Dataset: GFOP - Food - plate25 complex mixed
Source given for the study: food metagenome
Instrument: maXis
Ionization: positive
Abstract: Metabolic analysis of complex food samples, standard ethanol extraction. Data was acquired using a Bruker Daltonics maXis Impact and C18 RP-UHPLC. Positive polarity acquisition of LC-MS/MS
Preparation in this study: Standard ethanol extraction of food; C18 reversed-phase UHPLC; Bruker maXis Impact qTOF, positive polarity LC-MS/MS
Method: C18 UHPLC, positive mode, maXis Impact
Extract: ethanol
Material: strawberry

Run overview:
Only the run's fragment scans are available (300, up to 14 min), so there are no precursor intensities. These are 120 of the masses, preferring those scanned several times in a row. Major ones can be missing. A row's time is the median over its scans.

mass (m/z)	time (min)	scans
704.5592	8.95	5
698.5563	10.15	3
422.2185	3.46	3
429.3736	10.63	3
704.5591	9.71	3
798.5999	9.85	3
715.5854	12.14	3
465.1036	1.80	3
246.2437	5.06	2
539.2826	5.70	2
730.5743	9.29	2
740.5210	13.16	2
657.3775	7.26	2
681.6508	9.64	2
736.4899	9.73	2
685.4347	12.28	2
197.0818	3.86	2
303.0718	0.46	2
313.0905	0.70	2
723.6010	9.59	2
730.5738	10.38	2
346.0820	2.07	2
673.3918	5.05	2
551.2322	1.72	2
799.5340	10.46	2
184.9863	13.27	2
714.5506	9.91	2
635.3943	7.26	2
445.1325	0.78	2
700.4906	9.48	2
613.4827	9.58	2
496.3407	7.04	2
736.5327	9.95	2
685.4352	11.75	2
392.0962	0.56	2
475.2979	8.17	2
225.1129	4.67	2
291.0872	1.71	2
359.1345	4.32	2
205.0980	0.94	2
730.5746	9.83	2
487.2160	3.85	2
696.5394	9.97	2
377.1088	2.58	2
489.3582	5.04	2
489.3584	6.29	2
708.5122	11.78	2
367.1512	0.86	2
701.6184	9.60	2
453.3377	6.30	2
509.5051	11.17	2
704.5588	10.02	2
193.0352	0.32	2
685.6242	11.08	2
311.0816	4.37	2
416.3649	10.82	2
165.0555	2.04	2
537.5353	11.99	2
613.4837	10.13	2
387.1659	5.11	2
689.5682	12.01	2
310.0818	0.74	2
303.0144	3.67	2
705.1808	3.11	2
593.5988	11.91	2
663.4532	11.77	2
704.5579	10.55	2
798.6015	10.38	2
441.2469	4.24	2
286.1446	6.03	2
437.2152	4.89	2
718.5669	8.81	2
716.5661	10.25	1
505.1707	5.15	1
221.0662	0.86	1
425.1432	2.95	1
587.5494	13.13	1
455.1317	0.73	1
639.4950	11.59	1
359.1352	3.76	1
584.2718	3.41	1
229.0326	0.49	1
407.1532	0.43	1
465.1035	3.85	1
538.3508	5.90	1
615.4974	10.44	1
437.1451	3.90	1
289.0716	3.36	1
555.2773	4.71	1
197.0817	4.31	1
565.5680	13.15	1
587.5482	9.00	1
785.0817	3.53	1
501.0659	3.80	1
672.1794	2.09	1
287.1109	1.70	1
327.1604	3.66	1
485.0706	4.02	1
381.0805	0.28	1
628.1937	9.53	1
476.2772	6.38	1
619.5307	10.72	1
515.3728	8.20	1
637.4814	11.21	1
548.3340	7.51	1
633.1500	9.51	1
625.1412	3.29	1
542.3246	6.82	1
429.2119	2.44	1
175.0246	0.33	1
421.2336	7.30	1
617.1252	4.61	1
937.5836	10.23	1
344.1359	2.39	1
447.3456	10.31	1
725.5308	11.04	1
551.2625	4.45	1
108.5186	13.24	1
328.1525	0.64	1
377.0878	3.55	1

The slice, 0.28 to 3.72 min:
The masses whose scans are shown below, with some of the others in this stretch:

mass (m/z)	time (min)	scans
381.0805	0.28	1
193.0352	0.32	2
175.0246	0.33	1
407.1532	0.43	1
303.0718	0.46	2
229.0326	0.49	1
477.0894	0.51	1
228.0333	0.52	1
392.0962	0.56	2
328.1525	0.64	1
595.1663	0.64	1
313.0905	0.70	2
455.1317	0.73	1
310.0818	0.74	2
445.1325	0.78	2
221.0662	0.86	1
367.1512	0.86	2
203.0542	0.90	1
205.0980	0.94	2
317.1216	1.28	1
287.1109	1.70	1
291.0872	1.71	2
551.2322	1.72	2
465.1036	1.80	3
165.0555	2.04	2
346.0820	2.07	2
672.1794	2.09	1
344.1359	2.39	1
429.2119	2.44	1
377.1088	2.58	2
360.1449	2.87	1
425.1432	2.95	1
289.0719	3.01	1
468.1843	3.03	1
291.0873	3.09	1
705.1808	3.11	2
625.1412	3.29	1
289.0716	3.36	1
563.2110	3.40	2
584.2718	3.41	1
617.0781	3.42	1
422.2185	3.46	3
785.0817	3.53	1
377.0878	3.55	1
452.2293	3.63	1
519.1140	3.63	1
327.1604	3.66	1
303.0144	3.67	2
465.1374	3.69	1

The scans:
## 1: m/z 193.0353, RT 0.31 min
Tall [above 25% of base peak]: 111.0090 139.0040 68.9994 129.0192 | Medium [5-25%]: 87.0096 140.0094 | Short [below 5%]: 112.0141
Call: Level 2: Citric acid | C6H8O7 | [M+H]+ | C(C(=O)O)C(O)(CC(=O)O)C(=O)O Regioisomers cannot be ruled out by MS2.
Peak formulas, by exact mass: 111.0090: C5H3O3+ | 129.0192: C5H5O4+ (loss of CH2O2 + H2O)

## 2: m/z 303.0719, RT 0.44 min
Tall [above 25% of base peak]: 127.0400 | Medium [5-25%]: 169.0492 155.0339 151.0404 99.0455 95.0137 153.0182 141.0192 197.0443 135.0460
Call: Best ion formula, uncertain: C12H15O9+. Confidence 0.67.
Peak formulas, by exact mass: 95.0137: C5H3O2+ | 99.0455: C5H7O2+ | 127.0400: C6H7O3+ (loss of C6H8O6) | 141.0192: C6H5O4+ (loss of C6H10O5) | 151.0404: C8H7O3+ (loss of C4H8O6) | 153.0182: C7H5O4+ (loss of C5H10O5) | 155.0339: C7H7O4+ (loss of C5H8O5) | 197.0443: C9H9O5+ (loss of C3H6O4)
Candidates for C12H14O9 [M+H]+, with the chance of each: 20% O=C(O)C1OC(Oc2cc(O)cc(O)c2)C(O)C(O)C1O | 80% none of these

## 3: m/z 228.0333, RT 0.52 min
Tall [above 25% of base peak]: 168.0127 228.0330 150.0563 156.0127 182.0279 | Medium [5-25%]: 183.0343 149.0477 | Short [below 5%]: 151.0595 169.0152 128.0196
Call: Likely formula C9H9NO4S ([M+H]+, ion C9H10NO4S+). Confidence 0.95.
Peak formulas, by exact mass: 150.0563: C8H8NO2+ (loss of CH2O2S) | 156.0127: C6H6NO2S+ (loss of C3H4O2) | 168.0127: C7H6NO2S+ (loss of C2H4O2) | 182.0279: C8H8NO2S+ (loss of CH2O2) | 228.0330: precursor
Candidates for C9H9NO4S [M+H]+, with the chance of each: 18% O=C(O)C1CSc2cc(O)c(O)cc2N1 (in silico) | 3% O=C(O)C1CSc2c(O)ccc(O)c2N1 (in silico) | 79% none of these

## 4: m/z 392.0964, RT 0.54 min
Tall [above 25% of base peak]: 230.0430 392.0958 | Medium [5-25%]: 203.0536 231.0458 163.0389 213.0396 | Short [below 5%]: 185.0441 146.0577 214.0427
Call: Likely formula C16H19NO9 ([M+Na]+, ion C16H19NNaO9+). Confidence 0.98.
Peak formulas, by exact mass: 163.0389: C9H7O3+ | 203.0536: C6H12NaO6+ (loss of C10H7NO3) | 213.0396: C9H9O6+ (loss of C7H10NNaO3) | 230.0430: C10H9NNaO4+ (loss of C6H10O5) | 392.0958: precursor
Candidates for C16H19NO9 [M+Na]+, with the chance of each: 16% O=C(O)CC1(OC2OC(CO)C(O)C(O)C2O)C(=O)Nc2ccccc21 | 84% none of these

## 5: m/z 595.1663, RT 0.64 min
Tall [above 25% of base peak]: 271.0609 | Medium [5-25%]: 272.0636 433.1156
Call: Composition C27H31O15+; not identified further. Confidence 1.00.
Peak formulas, by exact mass: 271.0609: C15H11O5+ | 433.1156: C21H21O10+ (loss of C6H10O5)
Candidates for C27H31O15 [M]+, with the chance of each: 10% Pelargonidin-3,5-di-beta-D-glucoside, OCC1OC(Oc2cc3c(OC4OC(CO)C(O)C(O)C4O)cc(O)cc3[o+]c2-c2ccc(O)cc2)C(O)C(O)C1O | 90% none of these

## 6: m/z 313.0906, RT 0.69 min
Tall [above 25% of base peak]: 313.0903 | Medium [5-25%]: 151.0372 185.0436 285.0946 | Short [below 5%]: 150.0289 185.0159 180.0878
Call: Likely formula C12H18O8 ([M+Na]+, ion C12H18NaO8+). Confidence 0.99. Class: Organooxygen compounds.
Peak formulas, by exact mass: 151.0372: C6H8NaO3+ (loss of C6H10O5) | 185.0436: C6H10NaO5+ (loss of C6H8O3) | 285.0946: C11H18NaO7+ (loss of CO) | 313.0903: precursor
Candidates for C12H18O8 [M+Na]+, with the chance of each: 46% 2,5-dimethyl-4-hydroxy-3(2H)-furanone beta-glucopyranoside, CC1=C(OC2OC(CO)C(O)C(O)C2O)C(=O)C(C)O1 | 4% CC1=C(OC2OC(CO)C(O)C(O)C2O)OC(C)C1=O | 50% none of these

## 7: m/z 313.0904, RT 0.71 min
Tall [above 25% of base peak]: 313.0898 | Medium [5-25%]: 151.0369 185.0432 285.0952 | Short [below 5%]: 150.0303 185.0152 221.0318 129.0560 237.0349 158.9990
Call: Likely formula C12H18O8 ([M+Na]+, ion C12H18NaO8+). Confidence 0.95.
Peak formulas, by exact mass: 129.0560: C6H9O3+ (loss of C6H9NaO5) | 151.0369: C6H8NaO3+ (loss of C6H10O5) | 185.0432: C6H10NaO5+ (loss of C6H8O3) | 221.0318: C7H9O8+ (loss of C5H9Na) | 285.0952: C11H18NaO7+ (loss of CO) | 313.0898: precursor
Candidates for C12H18O8 [M+Na]+, with the chance of each: 46% 2,5-dimethyl-4-hydroxy-3(2H)-furanone beta-glucopyranoside, CC1=C(OC2OC(CO)C(O)C(O)C2O)C(=O)C(C)O1 | 4% CC1=C(OC2OC(CO)C(O)C(O)C2O)OC(C)C1=O | 50% none of these

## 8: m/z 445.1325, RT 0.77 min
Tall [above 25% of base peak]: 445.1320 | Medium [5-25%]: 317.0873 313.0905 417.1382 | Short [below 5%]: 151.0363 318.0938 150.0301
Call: Likely formula C17H26O12 ([M+Na]+, ion C17H26NaO12+). Confidence 0.97.
Peak formulas, by exact mass: 313.0905: C12H18NaO8+ (loss of C5H8O4) | 417.1382: C16H26NaO11+ (loss of CO) | 445.1320: precursor
Candidates for C17H26O12 [M+Na]+, with the chance of each: 21% CC1=C(OC2OC(COC3OCC(O)C(O)C3O)C(O)C(O)C2O)C(=O)C(C)O1 (in silico) | 79% none of these

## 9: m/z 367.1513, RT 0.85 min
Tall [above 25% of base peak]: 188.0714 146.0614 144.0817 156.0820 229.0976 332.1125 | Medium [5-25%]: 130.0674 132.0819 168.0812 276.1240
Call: Tentative: 1-beta-D-Glucopyranosyl-L-tryptophan (C17H22N2O7, [M+H]+), NC(Cc1cn(C2OC(CO)C(O)C(O)C2O)c2ccccc12)C(=O)O, or a close isomer.
Peak formulas, by exact mass: 132.0819: C9H10N+ | 144.0817: C10H10N+ | 146.0614: C9H8NO+ | 156.0820: C11H10N+ | 168.0812: C12H10N+ (loss of C5H13NO7) | 188.0714: C11H10NO2+ (loss of C6H13NO5) | 229.0976: C13H13N2O2+ (loss of C4H10O5) | 276.1240: C15H18NO4+ (loss of C2H5NO3)

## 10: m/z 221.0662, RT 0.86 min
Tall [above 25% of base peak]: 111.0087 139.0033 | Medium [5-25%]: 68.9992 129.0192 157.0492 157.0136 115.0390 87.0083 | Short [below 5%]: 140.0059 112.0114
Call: Likely formula C8H12O7 ([M+H]+, ion C8H13O7+). Confidence 1.00. Class: Carboxylic acids and derivatives.
Peak formulas, by exact mass: 87.0083: C3H3O3+ (loss of C5H10O4) | 111.0087: C5H3O3+ | 115.0390: C5H7O3+ (loss of C3H6O4) | 129.0192: C5H5O4+ (loss of C3H8O3) | 157.0136: C6H5O5+
Candidates for C8H12O7 [M+H]+, with the chance of each: 40% 2-(2-ethoxy-2-oxoethyl)-2-hydroxybutanedioic acid, CCOC(=O)CC(O)(CC(=O)O)C(=O)O | 4% Citronensauredimethylester, COC(=O)CC(O)(CC(=O)OC)C(=O)O | 3% 3-ethoxycarbonyl-3-hydroxypentanedioic acid, CCOC(=O)C(O)(CC(=O)O)CC(=O)O | 53% none of these

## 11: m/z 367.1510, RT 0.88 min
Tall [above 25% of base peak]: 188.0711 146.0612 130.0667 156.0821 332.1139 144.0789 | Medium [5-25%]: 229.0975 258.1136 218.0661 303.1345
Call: [M+H]+ of C17H22N2O7. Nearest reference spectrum 1-beta-D-Glucopyranosyl-L-tryptophan, NC(Cc1cn(C2OC(CO)C(O)C(O)C2O)c2ccccc12)C(=O)O; the fit is partial, so an isomer is as likely.
Peak formulas, by exact mass: 130.0667: C9H8N+ | 146.0612: C9H8NO+ | 156.0821: C11H10N+ | 188.0711: C11H10NO2+ (loss of C6H13NO5) | 218.0661: C8H12NO6+ (loss of C9H11NO) | 229.0975: C13H13N2O2+ (loss of C4H10O5) | 258.1136: C15H16NO3+ (loss of C2H7NO4) | 303.1345: C16H19N2O4+ (loss of CH2O2 + H2O) | 332.1139: C17H18NO6+ (loss of H2O + NH3)

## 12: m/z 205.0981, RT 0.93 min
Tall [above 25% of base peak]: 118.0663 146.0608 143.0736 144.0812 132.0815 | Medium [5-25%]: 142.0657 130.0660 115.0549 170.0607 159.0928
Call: Tryptophan, C11H12N2O2, [M+H]+, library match (level 2). SMILES NC(Cc1c[nH]c2ccccc12)C(=O)O.
Peak formulas, by exact mass: 115.0549: C9H7+ (loss of C2H6N2O2) | 118.0663: C8H8N+ (piece *c1c[nH]c2ccccc12) | 130.0660: C9H8N+ indolylmethyl (quinolinium) | 132.0815: C9H10N+ (piece *Cc1c[nH]c2ccccc12) | 142.0657: C10H8N+ (loss of CH5NO2) | 143.0736: C10H9N+• | 144.0812: C10H10N+ (loss of CH3NO2) | 146.0608: C9H8NO+ (loss of C2H5NO) | 159.0928: C10H11N2+ tryptophan immonium | 170.0607: C11H8NO+ (loss of H2O + NH3)

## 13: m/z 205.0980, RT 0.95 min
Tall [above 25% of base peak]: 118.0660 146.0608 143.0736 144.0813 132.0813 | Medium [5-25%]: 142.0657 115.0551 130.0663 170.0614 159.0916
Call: [M+H]+ of Tryptophan (C11H12N2O2); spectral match. NC(Cc1c[nH]c2ccccc12)C(=O)O No standard was run, so an isomer is possible.
Peak formulas, by exact mass: 115.0551: C9H7+ (loss of C2H6N2O2) | 118.0660: C8H8N+ (piece *c1c[nH]c2ccccc12) | 130.0663: C9H8N+ indolylmethyl (quinolinium) | 132.0813: C9H10N+ (piece *Cc1c[nH]c2ccccc12) | 142.0657: C10H8N+ (loss of CH5NO2) | 143.0736: C10H9N+• | 144.0813: C10H10N+ (loss of CH3NO2) | 146.0608: C9H8NO+ (loss of C2H5NO) | 159.0916: C10H11N2+ tryptophan immonium | 170.0614: C11H8NO+ (loss of H2O + NH3)

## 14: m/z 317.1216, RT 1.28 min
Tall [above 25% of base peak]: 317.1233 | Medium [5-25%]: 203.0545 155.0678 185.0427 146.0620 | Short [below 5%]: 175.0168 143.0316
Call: Likely formula C12H22O8 ([M+Na]+, ion C12H22NaO8+). Confidence 0.96.
Peak formulas, by exact mass: 143.0316: C4H8NaO4+ (loss of C8H14O4) | 155.0678: C6H12NaO3+ (loss of C6H10O5) | 185.0427: C6H10NaO5+ (loss of C6H12O3) | 203.0545: C6H12NaO6+ (loss of C6H10O2) | 317.1233: precursor

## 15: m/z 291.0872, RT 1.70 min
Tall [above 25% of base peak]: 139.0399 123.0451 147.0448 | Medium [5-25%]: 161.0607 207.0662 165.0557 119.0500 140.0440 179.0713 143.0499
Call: [M+H]+, C15H14O6, Oc1cc(O)c2c(c1)OC(c1ccc(O)c(O)c1)C(O)C2, epicatechin [level 2] The isomer 3`,4,4`,5,7-Pentahydroxyflavan (Oc1cc(O)c2c(c1)OC(c1ccc(O)c(O)c1)CC2O) fits about as well.
Peak formulas, by exact mass: 119.0500: C8H7O+ (loss of C7H8O5) | 123.0451: C7H7O2+ (loss of C8H8O4) | 139.0399: C7H7O3+ (loss of C8H8O3) | 143.0499: C10H7O+ (loss of C5H8O5) | 147.0448: C9H7O2+ (loss of C6H8O4) | 161.0607: C10H9O2+ (loss of C5H6O4) | 165.0557: C9H9O3+ (loss of C6H6O3) | 179.0713: C10H11O3+ (loss of C5H4O3) | 207.0662: C11H11O4+ (loss of C4H4O2)

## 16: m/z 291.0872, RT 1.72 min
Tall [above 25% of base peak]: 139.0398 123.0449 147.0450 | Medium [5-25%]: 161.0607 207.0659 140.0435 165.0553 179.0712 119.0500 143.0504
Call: Putatively epicatechin (C15H14O6, [M+H]+): Oc1cc(O)c2c(c1)OC(c1ccc(O)c(O)c1)C(O)C2 Alternative with the same formula: 3`,4,4`,5,7-Pentahydroxyflavan (Oc1cc(O)c2c(c1)OC(c1ccc(O)c(O)c1)CC2O).
Peak formulas, by exact mass: 119.0500: C8H7O+ (loss of C7H8O5) | 123.0449: C7H7O2+ (loss of C8H8O4) | 139.0398: C7H7O3+ (loss of C8H8O3) | 143.0504: C10H7O+ (loss of C5H8O5) | 147.0450: C9H7O2+ (loss of C6H8O4) | 161.0607: C10H9O2+ (loss of C5H6O4) | 165.0553: C9H9O3+ (loss of C6H6O3) | 179.0712: C10H11O3+ (loss of C5H4O3) | 207.0659: C11H11O4+ (loss of C4H4O2)

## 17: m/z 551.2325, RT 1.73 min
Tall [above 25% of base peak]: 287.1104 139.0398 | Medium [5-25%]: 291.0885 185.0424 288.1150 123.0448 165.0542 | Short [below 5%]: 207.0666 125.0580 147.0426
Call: Best ion formula, uncertain: C22H40NaO14+. Confidence 0.70.
Peak formulas, by exact mass: 123.0448: C7H7O2+ | 139.0398: C7H7O3+ | 165.0542: C7H10NaO3+ | 185.0424: C6H10NaO5+ | 207.0666: C11H11O4+ | 287.1104: C11H20NaO7+ | 291.0885: C15H15O6+

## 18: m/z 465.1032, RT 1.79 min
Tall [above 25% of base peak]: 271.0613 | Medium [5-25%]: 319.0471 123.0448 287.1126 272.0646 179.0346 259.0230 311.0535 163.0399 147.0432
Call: Composition C21H21O12+; not identified further. Confidence 0.98.
Peak formulas, by exact mass: 123.0448: C7H7O2+ | 163.0399: C9H7O3+ | 179.0346: C9H7O4+ | 271.0613: C15H11O5+ (loss of C6H10O7) | 319.0471: C15H11O8+ (loss of C6H10O4)

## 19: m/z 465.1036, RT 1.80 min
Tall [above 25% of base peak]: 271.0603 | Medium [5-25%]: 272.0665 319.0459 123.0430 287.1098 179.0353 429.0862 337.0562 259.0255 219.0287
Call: Composition C21H21O12+; not identified further. Confidence 0.99.
Peak formulas, by exact mass: 179.0353: C9H7O4+ | 219.0287: C11H7O5+ | 259.0255: C13H7O6+ | 271.0603: C15H11O5+ (loss of C6H10O7) | 319.0459: C15H11O8+ (loss of C6H10O4) | 337.0562: C15H13O9+ (loss of C6H8O3) | 429.0862: C21H17O10+ (loss of 2 H2O)

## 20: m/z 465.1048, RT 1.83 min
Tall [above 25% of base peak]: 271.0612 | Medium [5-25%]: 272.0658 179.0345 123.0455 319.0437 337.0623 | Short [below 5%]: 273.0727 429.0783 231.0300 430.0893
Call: Composition C21H21O12+; not identified further. Confidence 0.99.
Peak formulas, by exact mass: 123.0455: C7H7O2+ | 179.0345: C9H7O4+ | 231.0300: C12H7O5+ | 271.0612: C15H11O5+ (loss of C6H10O7)

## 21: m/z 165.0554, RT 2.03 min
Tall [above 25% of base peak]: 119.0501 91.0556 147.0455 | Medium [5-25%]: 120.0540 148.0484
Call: Composition C9H9O3+; not identified further. Confidence 1.00.
Peak formulas, by exact mass: 91.0556: C7H7+ (loss of C2H2O3) | 119.0501: C8H7O+ (loss of CH2O2) | 147.0455: C9H7O2+ (loss of H2O)

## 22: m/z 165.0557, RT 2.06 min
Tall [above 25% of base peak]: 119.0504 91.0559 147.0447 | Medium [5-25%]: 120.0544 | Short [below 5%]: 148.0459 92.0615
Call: Composition C9H9O3+; not identified further. Confidence 1.00.
Peak formulas, by exact mass: 119.0504: C8H7O+ (loss of CH2O2) | 147.0447: C9H7O2+ (loss of H2O)

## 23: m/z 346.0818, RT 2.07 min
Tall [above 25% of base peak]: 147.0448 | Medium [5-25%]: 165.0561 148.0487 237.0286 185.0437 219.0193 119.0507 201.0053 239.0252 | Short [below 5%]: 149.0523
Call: No formula scored well. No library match.

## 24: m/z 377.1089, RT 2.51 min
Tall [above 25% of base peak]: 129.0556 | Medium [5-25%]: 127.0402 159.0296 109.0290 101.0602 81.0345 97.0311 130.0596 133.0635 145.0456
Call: Tentatively Furaneol 4-(6-malonylglucoside), CC1=C(OC2OC(COC(=O)CC(=O)O)C(O)C(O)C2O)C(=O)C(C)O1 or a related isomer (C15H20O11, [M+H]+). Confidence 0.52.
Peak formulas, by exact mass: 81.0345: C5H5O+ | 101.0602: C5H9O2+ | 109.0290: C6H5O2+ | 127.0402: C6H7O3+ | 129.0556: C6H9O3+ | 159.0296: C6H7O5+

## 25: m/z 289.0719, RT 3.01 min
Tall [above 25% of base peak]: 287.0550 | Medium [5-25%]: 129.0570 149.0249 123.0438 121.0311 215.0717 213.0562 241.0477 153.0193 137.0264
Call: Likely formula C15H12O6 ([M+H]+, ion C15H13O6+).

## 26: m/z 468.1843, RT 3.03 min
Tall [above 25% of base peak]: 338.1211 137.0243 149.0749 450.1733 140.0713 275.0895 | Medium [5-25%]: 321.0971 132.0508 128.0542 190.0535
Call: Likely formula C18H33N3O7S2 ([M+H]+, ion C18H34N3O7S2+). Confidence 0.73. Class: Carboxylic acids and derivatives.
Peak formulas, by exact mass: 128.0542: C6H10NS+ | 137.0243: C7H5O3+ | 140.0713: C7H10NO2+ | 149.0749: C5H13N2OS+ | 321.0971: C12H21N2O4S2+ (loss of C6H13NO3) | 338.1211: C12H24N3O4S2+ (loss of C6H10O3) | 450.1733: C18H32N3O6S2+ (loss of H2O)

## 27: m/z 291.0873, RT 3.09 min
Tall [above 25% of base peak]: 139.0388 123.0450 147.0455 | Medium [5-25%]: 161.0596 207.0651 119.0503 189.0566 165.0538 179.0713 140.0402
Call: Neutral formula C15H14O6 ([M+H]+); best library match epicatechin, SMILES c1(C2Oc3cc(O)cc(O)c3CC2O)ccc(O)c(O)c1. Alternative with the same formula: 3`,4,4`,5,7-Pentahydroxyflavan (Oc1cc(O)c2c(c1)OC(c1ccc(O)c(O)c1)CC2O).
Peak formulas, by exact mass: 119.0503: C8H7O+ (loss of C7H8O5) | 123.0450: C7H7O2+ (loss of C8H8O4) | 139.0388: C7H7O3+ (loss of C8H8O3) | 147.0455: C9H7O2+ (loss of C6H8O4) | 161.0596: C10H9O2+ (loss of C5H6O4) | 179.0713: C10H11O3+ (loss of C5H4O3) | 189.0566: C11H9O3+ (loss of C4H6O3) | 207.0651: C11H11O4+ (loss of C4H4O2)

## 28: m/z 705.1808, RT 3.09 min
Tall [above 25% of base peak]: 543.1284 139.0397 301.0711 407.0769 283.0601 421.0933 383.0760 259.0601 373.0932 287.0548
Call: Composition C36H33O15+; not identified further. A better scan would help confirm this. Confidence 0.91.
Peak formulas, by exact mass: 139.0397: C7H7O3+ | 259.0601: C14H11O5+ | 283.0601: C16H11O5+ | 287.0548: C15H11O6+ | 301.0711: C16H13O6+ | 373.0932: C19H17O8+ | 383.0760: C20H15O8+ | 407.0769: C22H15O8+ | 421.0933: C23H17O8+ | 543.1284: C30H23O10+ (loss of C6H10O5)

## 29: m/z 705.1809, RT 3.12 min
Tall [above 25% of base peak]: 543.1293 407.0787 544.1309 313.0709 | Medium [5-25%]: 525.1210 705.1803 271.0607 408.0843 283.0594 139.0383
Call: Composition C36H33O15+; not identified further. Confidence 0.94.
Peak formulas, by exact mass: 271.0607: C15H11O5+ | 313.0709: C17H13O6+ | 407.0787: C22H15O8+ | 525.1210: C30H21O9+ (loss of C6H12O6) | 543.1293: C30H23O10+ (loss of C6H10O5) | 705.1803: precursor

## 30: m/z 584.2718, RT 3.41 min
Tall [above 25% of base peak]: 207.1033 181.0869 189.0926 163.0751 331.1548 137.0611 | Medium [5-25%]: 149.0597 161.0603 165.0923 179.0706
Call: Likely formula C28H38O12 ([M+NH4]+, ion C28H42NO12+). Confidence 0.96.
Peak formulas, by exact mass: 137.0611: C8H9O2+ | 149.0597: C9H9O2+ | 161.0603: C10H9O2+ | 165.0923: C10H13O2+ | 179.0706: C10H11O3+ | 181.0869: C10H13O3+ | 189.0926: C12H13O2+ | 207.1033: C12H15O3+ | 331.1548: C19H23O5+

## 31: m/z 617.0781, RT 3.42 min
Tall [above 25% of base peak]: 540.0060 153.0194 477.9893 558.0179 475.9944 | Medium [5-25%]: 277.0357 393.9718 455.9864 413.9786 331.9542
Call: Best ion formula, uncertain: C27H21O17+. Some main peaks are unassigned, so the spectrum may be mixed.

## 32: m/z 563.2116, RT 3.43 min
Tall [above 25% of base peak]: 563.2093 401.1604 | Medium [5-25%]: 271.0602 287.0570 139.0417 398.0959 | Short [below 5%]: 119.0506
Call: Best ion formula, uncertain: C26H36NaO12+. Confidence 0.73.
Peak formulas, by exact mass: 119.0506: C8H7O+ | 287.0570: C15H11O6+ | 401.1604: C20H26NaO7+ (loss of C6H10O5) | 563.2093: precursor

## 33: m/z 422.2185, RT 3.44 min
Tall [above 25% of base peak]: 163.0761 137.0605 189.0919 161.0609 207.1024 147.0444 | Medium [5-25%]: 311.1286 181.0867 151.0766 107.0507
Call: Likely formula C22H28O7 ([M+NH4]+, ion C22H32NO7+). Confidence 0.98.
Peak formulas, by exact mass: 107.0507: C7H7O+ | 137.0605: C8H9O2+ | 147.0444: C9H7O2+ | 151.0766: C9H11O2+ | 161.0609: C10H9O2+ | 163.0761: C10H11O2+ | 181.0867: C10H13O3+ | 189.0919: C12H13O2+ | 207.1024: C12H15O3+ | 311.1286: C19H19O4+

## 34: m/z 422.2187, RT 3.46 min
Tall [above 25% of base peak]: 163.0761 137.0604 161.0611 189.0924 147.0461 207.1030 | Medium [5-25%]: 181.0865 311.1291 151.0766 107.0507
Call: Likely formula C22H28O7 ([M+NH4]+, ion C22H32NO7+). Confidence 0.98.
Peak formulas, by exact mass: 107.0507: C7H7O+ | 137.0604: C8H9O2+ | 151.0766: C9H11O2+ | 161.0611: C10H9O2+ | 163.0761: C10H11O2+ | 181.0865: C10H13O3+ | 189.0924: C12H13O2+ | 207.1030: C12H15O3+ | 311.1291: C19H19O4+

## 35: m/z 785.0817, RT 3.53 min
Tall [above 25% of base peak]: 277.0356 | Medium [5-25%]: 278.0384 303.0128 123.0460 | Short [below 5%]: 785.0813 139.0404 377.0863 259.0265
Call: Likely formula C34H24O22 ([M+H]+, ion C34H25O22+). Confidence 0.96. Class: Tannins.
Peak formulas, by exact mass: 139.0404: C7H7O3+ | 277.0356: C13H9O7+ | 785.0813: precursor

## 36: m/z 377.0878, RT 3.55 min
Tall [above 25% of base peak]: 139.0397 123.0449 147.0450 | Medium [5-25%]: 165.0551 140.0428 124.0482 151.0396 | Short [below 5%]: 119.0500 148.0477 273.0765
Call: Likely formula C18H16O9 ([M+H]+, ion C18H17O9+). Confidence 0.99. Class: Flavonoids.
Peak formulas, by exact mass: 119.0500: C8H7O+ | 123.0449: C7H7O2+ | 139.0397: C7H7O3+ | 147.0450: C9H7O2+ | 151.0396: C8H7O3+ | 165.0551: C9H9O3+
Candidates for C18H16O9 [M+H]+, with the chance of each: 18% O=C(O)CC(=O)OC1Cc2c(O)cc(O)cc2OC1c1ccc(O)c(O)c1 (in silico) | 82% none of these

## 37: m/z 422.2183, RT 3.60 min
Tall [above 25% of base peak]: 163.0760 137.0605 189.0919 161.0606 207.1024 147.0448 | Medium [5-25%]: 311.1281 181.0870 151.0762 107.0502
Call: Likely formula C22H28O7 ([M+NH4]+, ion C22H32NO7+). Confidence 0.98.
Peak formulas, by exact mass: 107.0502: C7H7O+ | 137.0605: C8H9O2+ | 147.0448: C9H7O2+ | 151.0762: C9H11O2+ | 161.0606: C10H9O2+ | 163.0760: C10H11O2+ | 181.0870: C10H13O3+ | 189.0919: C12H13O2+ | 207.1024: C12H15O3+ | 311.1281: C19H19O4+

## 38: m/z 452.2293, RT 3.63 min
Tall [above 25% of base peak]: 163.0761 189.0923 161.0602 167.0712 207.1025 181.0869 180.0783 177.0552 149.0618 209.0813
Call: Likely formula C23H30O8 ([M+NH4]+, ion C23H34NO8+). Confidence 0.70.
Peak formulas, by exact mass: 161.0602: C10H9O2+ | 163.0761: C10H11O2+ | 167.0712: C9H11O3+ | 177.0552: C10H9O3+ | 180.0783: C10H12O3+• | 181.0869: C10H13O3+ | 189.0923: C12H13O2+ | 207.1025: C12H15O3+ | 209.0813: C11H13O4+

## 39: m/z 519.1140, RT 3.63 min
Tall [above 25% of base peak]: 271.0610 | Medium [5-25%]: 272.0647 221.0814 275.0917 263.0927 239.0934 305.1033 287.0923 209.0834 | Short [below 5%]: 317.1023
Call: [M+H]+ of C24H22O13; probably O=C(O)CC(=O)OCC1OC(Oc2cc(O)c3c(=O)cc(-c4ccc(O)cc4)oc3c2)C(O)C(O)C1O or a near isomer. Confidence 0.76.
Peak formulas, by exact mass: 209.0834: C11H13O4+ | 221.0814: C12H13O4+ | 239.0934: C12H15O5+ | 263.0927: C14H15O5+ | 271.0610: C15H11O5+ | 275.0917: C15H15O5+ | 287.0923: C16H15O5+ | 305.1033: C16H17O6+ | 317.1023: C17H17O6+
Candidates, with the chance of each: 10% O=C(O)CC(=O)OCC1OC(Oc2cc(O)c3c(=O)cc(-c4ccc(O)cc4)oc3c2)C(O)C(O)C1O as [M+H]+ | 9% Pelargonidin 3-O-(6-O-malonyl-glucoside), O=C(O)CC(=O)OCC1OC(Oc2cc3c(O)cc(O)cc3[o+]c2-c2ccc(O)cc2)C(O)C(O)C1O as [M]+ | 5% Malonylgenistin, O=C(O)CC(=O)OCC1OC(Oc2cc(O)c3c(=O)c(-c4ccc(O)cc4)coc3c2)C(O)C(O)C1O as [M+H]+ | 76% none of these

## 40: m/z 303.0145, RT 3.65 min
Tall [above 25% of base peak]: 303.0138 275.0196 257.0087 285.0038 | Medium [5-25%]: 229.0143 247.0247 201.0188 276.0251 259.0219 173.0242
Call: Neutral formula C14H6O8 ([M+H]+); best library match Ellagic acid, SMILES O=c1oc2c(O)c(O)cc3c(=O)oc4c(O)c(O)cc1c4c23.
Peak formulas, by exact mass: 247.0247: C12H7O6+ (loss of C2O2) | 275.0196: C13H7O7+ (loss of CO) | 303.0138: precursor

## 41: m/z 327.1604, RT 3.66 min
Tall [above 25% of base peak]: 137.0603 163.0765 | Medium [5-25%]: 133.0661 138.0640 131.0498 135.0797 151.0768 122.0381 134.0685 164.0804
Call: Composition C20H23O4+; not identified further. Confidence 1.00.
Peak formulas, by exact mass: 131.0498: C9H7O+ (loss of C11H16O3) | 133.0661: C9H9O+ (loss of C11H14O3) | 137.0603: C8H9O2+ (loss of C12H14O2) | 151.0768: C9H11O2+ (loss of C11H12O2) | 163.0765: C10H11O2+ (loss of C10H12O2)

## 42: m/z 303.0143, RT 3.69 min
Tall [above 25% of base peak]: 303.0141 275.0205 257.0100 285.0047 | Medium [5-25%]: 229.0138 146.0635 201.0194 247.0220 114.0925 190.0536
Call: Mass differences fit H2O to 285.0047, CO to 275.0205, CH2O2 to 257.0100, C2H2O3 to 229.0138. No formula scored well. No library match.

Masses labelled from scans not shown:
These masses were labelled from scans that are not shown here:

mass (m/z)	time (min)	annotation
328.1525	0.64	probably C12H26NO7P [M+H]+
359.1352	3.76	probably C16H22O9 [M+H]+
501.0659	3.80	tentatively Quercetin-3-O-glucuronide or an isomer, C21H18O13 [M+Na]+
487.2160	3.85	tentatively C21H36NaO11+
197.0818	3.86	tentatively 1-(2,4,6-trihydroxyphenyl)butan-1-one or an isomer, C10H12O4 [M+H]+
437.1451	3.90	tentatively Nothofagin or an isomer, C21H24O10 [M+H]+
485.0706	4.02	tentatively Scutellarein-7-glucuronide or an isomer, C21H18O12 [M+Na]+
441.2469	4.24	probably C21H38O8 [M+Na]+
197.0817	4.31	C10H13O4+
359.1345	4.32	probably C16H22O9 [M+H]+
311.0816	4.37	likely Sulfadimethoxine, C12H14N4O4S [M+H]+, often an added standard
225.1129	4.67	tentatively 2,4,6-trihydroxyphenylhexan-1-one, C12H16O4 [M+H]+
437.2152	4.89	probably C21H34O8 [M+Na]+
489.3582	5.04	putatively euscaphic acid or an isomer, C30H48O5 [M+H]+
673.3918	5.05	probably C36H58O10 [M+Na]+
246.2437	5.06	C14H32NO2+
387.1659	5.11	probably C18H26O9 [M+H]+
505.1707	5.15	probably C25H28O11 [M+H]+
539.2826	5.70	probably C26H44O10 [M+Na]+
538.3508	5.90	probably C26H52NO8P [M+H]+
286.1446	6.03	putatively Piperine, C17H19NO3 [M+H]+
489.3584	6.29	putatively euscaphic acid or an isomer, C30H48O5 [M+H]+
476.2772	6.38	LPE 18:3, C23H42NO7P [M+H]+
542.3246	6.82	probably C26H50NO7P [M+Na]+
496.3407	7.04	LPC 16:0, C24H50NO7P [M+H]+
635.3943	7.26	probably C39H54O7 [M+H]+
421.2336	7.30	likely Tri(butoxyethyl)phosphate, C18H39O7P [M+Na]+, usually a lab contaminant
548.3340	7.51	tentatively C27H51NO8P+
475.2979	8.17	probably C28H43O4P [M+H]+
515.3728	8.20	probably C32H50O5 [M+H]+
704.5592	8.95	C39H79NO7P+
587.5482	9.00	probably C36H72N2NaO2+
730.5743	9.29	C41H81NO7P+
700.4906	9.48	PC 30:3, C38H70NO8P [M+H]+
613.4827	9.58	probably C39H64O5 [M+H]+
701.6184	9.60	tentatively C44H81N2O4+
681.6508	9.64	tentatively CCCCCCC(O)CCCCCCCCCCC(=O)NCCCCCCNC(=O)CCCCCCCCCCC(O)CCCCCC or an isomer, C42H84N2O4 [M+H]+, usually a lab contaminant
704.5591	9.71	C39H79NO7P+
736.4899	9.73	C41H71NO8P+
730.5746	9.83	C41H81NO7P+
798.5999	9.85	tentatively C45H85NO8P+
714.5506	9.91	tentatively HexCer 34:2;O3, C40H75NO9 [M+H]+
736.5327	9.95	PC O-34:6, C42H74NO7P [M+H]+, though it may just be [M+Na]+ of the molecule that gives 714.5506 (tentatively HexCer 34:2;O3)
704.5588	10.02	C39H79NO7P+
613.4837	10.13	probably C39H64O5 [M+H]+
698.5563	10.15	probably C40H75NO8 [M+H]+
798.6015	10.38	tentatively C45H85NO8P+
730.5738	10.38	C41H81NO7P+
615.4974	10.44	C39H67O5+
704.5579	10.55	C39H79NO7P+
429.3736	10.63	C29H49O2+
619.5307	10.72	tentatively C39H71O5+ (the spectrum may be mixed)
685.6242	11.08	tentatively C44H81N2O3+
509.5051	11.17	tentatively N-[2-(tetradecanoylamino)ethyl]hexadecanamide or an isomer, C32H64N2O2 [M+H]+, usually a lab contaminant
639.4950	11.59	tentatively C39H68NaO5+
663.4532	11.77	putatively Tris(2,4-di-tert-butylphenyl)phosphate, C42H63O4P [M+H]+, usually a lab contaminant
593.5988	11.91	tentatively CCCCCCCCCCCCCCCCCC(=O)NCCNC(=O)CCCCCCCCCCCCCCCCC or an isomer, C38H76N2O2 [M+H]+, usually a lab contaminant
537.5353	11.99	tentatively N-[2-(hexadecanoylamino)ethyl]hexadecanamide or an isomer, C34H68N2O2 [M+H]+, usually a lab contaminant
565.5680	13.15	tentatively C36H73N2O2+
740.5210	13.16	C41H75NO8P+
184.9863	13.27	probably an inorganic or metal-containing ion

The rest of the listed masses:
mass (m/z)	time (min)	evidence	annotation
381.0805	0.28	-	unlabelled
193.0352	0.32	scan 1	putatively Citric acid, C6H8O7 [M+H]+
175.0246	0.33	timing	probably [M+H-H2O]+ of the molecule that gives 193.0352 (putatively Citric acid)
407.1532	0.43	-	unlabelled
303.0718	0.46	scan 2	tentatively C12H15O9+
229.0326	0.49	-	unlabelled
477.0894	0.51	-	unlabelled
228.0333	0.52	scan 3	probably C9H9NO4S [M+H]+
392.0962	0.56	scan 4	probably C16H19NO9 [M+Na]+
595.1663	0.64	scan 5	C27H31O15+
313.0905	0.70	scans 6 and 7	probably C12H18O8 [M+Na]+
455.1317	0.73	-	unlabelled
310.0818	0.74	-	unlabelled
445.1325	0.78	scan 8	probably C17H26O12 [M+Na]+
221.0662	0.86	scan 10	probably C8H12O7 [M+H]+
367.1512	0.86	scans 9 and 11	tentatively 1-beta-D-Glucopyranosyl-L-tryptophan or an isomer, C17H22N2O7 [M+H]+
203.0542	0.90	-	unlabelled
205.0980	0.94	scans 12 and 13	putatively Tryptophan, C11H12N2O2 [M+H]+
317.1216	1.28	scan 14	probably C12H22O8 [M+Na]+
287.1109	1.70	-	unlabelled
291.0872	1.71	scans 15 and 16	putatively epicatechin or an isomer, C15H14O6 [M+H]+
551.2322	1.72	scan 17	tentatively C22H40NaO14+
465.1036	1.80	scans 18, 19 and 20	C21H21O12+
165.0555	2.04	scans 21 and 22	C9H9O3+
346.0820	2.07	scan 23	unlabelled
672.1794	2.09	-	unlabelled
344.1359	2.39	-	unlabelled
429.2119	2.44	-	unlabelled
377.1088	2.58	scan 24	tentatively Furaneol 4-(6-malonylglucoside) or an isomer, C15H20O11 [M+H]+
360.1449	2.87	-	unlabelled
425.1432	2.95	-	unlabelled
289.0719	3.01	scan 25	probably C15H12O6 [M+H]+
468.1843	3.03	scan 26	probably C18H33N3O7S2 [M+H]+
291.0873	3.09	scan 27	putatively epicatechin or an isomer, C15H14O6 [M+H]+
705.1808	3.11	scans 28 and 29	probably C36H33O15+
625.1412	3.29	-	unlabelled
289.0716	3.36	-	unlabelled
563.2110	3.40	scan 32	tentatively C26H36NaO12+
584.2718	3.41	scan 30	probably C28H38O12 [M+NH4]+
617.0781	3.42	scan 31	tentatively C27H21O17+ (the spectrum may be mixed)
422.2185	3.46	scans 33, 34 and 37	probably C22H28O7 [M+NH4]+
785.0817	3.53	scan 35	probably C34H24O22 [M+H]+
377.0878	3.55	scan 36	probably C18H16O9 [M+H]+
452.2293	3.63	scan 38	probably C23H30O8 [M+NH4]+
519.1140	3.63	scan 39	likely O=C(O)CC(=O)OCC1OC(Oc2cc(O)c3c(=O)cc(-c4ccc(O)cc4)oc3c2)C(O)C(O)C1O or an isomer, C24H22O13 [M+H]+
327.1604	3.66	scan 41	C20H23O4+
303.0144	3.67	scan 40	putatively Ellagic acid, C14H6O8 [M+H]+
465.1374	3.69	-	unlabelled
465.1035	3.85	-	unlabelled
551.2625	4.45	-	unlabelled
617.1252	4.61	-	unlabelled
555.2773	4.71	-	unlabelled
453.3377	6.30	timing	probably [M+H-2H2O]+ of the molecule that gives 489.3584 (putatively euscaphic acid or an isomer)
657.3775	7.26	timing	probably [M+Na]+ of the molecule that gives 635.3943 (C39H54O7)
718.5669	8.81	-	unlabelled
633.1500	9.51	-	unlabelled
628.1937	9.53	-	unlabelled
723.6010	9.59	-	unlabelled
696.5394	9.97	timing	probably [M+H-H2O]+ of the molecule that gives 714.5506 (tentatively HexCer 34:2;O3)
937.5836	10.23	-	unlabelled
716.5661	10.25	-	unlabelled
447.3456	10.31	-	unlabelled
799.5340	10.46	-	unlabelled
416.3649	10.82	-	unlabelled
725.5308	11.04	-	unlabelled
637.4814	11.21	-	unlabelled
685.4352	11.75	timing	probably [M+Na]+ of the molecule that gives 663.4532 (putatively Tris(2,4-di-tert-butylphenyl)phosphate), usually a lab contaminant
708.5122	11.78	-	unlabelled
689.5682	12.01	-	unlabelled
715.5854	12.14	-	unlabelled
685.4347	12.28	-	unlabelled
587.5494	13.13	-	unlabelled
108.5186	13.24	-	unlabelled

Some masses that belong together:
- At 0.32 min, 2 masses probably come from one molecule, putatively Citric acid (C6H8O7): 193.0352 [M+H]+ and 175.0246 [M+H-H2O]+.
- At 6.29 min, 2 masses probably come from one molecule, putatively euscaphic acid or an isomer (C30H48O5): 489.3584 [M+H]+ and 453.3377 [M+H-2H2O]+.
- At 7.26 min, 2 masses probably come from one molecule, C39H54O7: 635.3943 [M+H]+ and 657.3775 [M+Na]+.
- At 9.91 min, 2 masses probably come from one molecule, tentatively HexCer 34:2;O3 (C40H75NO9): 714.5506 [M+H]+ and 696.5394 [M+H-H2O]+.
- At 11.77 min, 2 masses probably come from one molecule, putatively Tris(2,4-di-tert-butylphenyl)phosphate (C42H63O4P), usually a lab contaminant: 663.4532 [M+H]+ and 685.4352 [M+Na]+.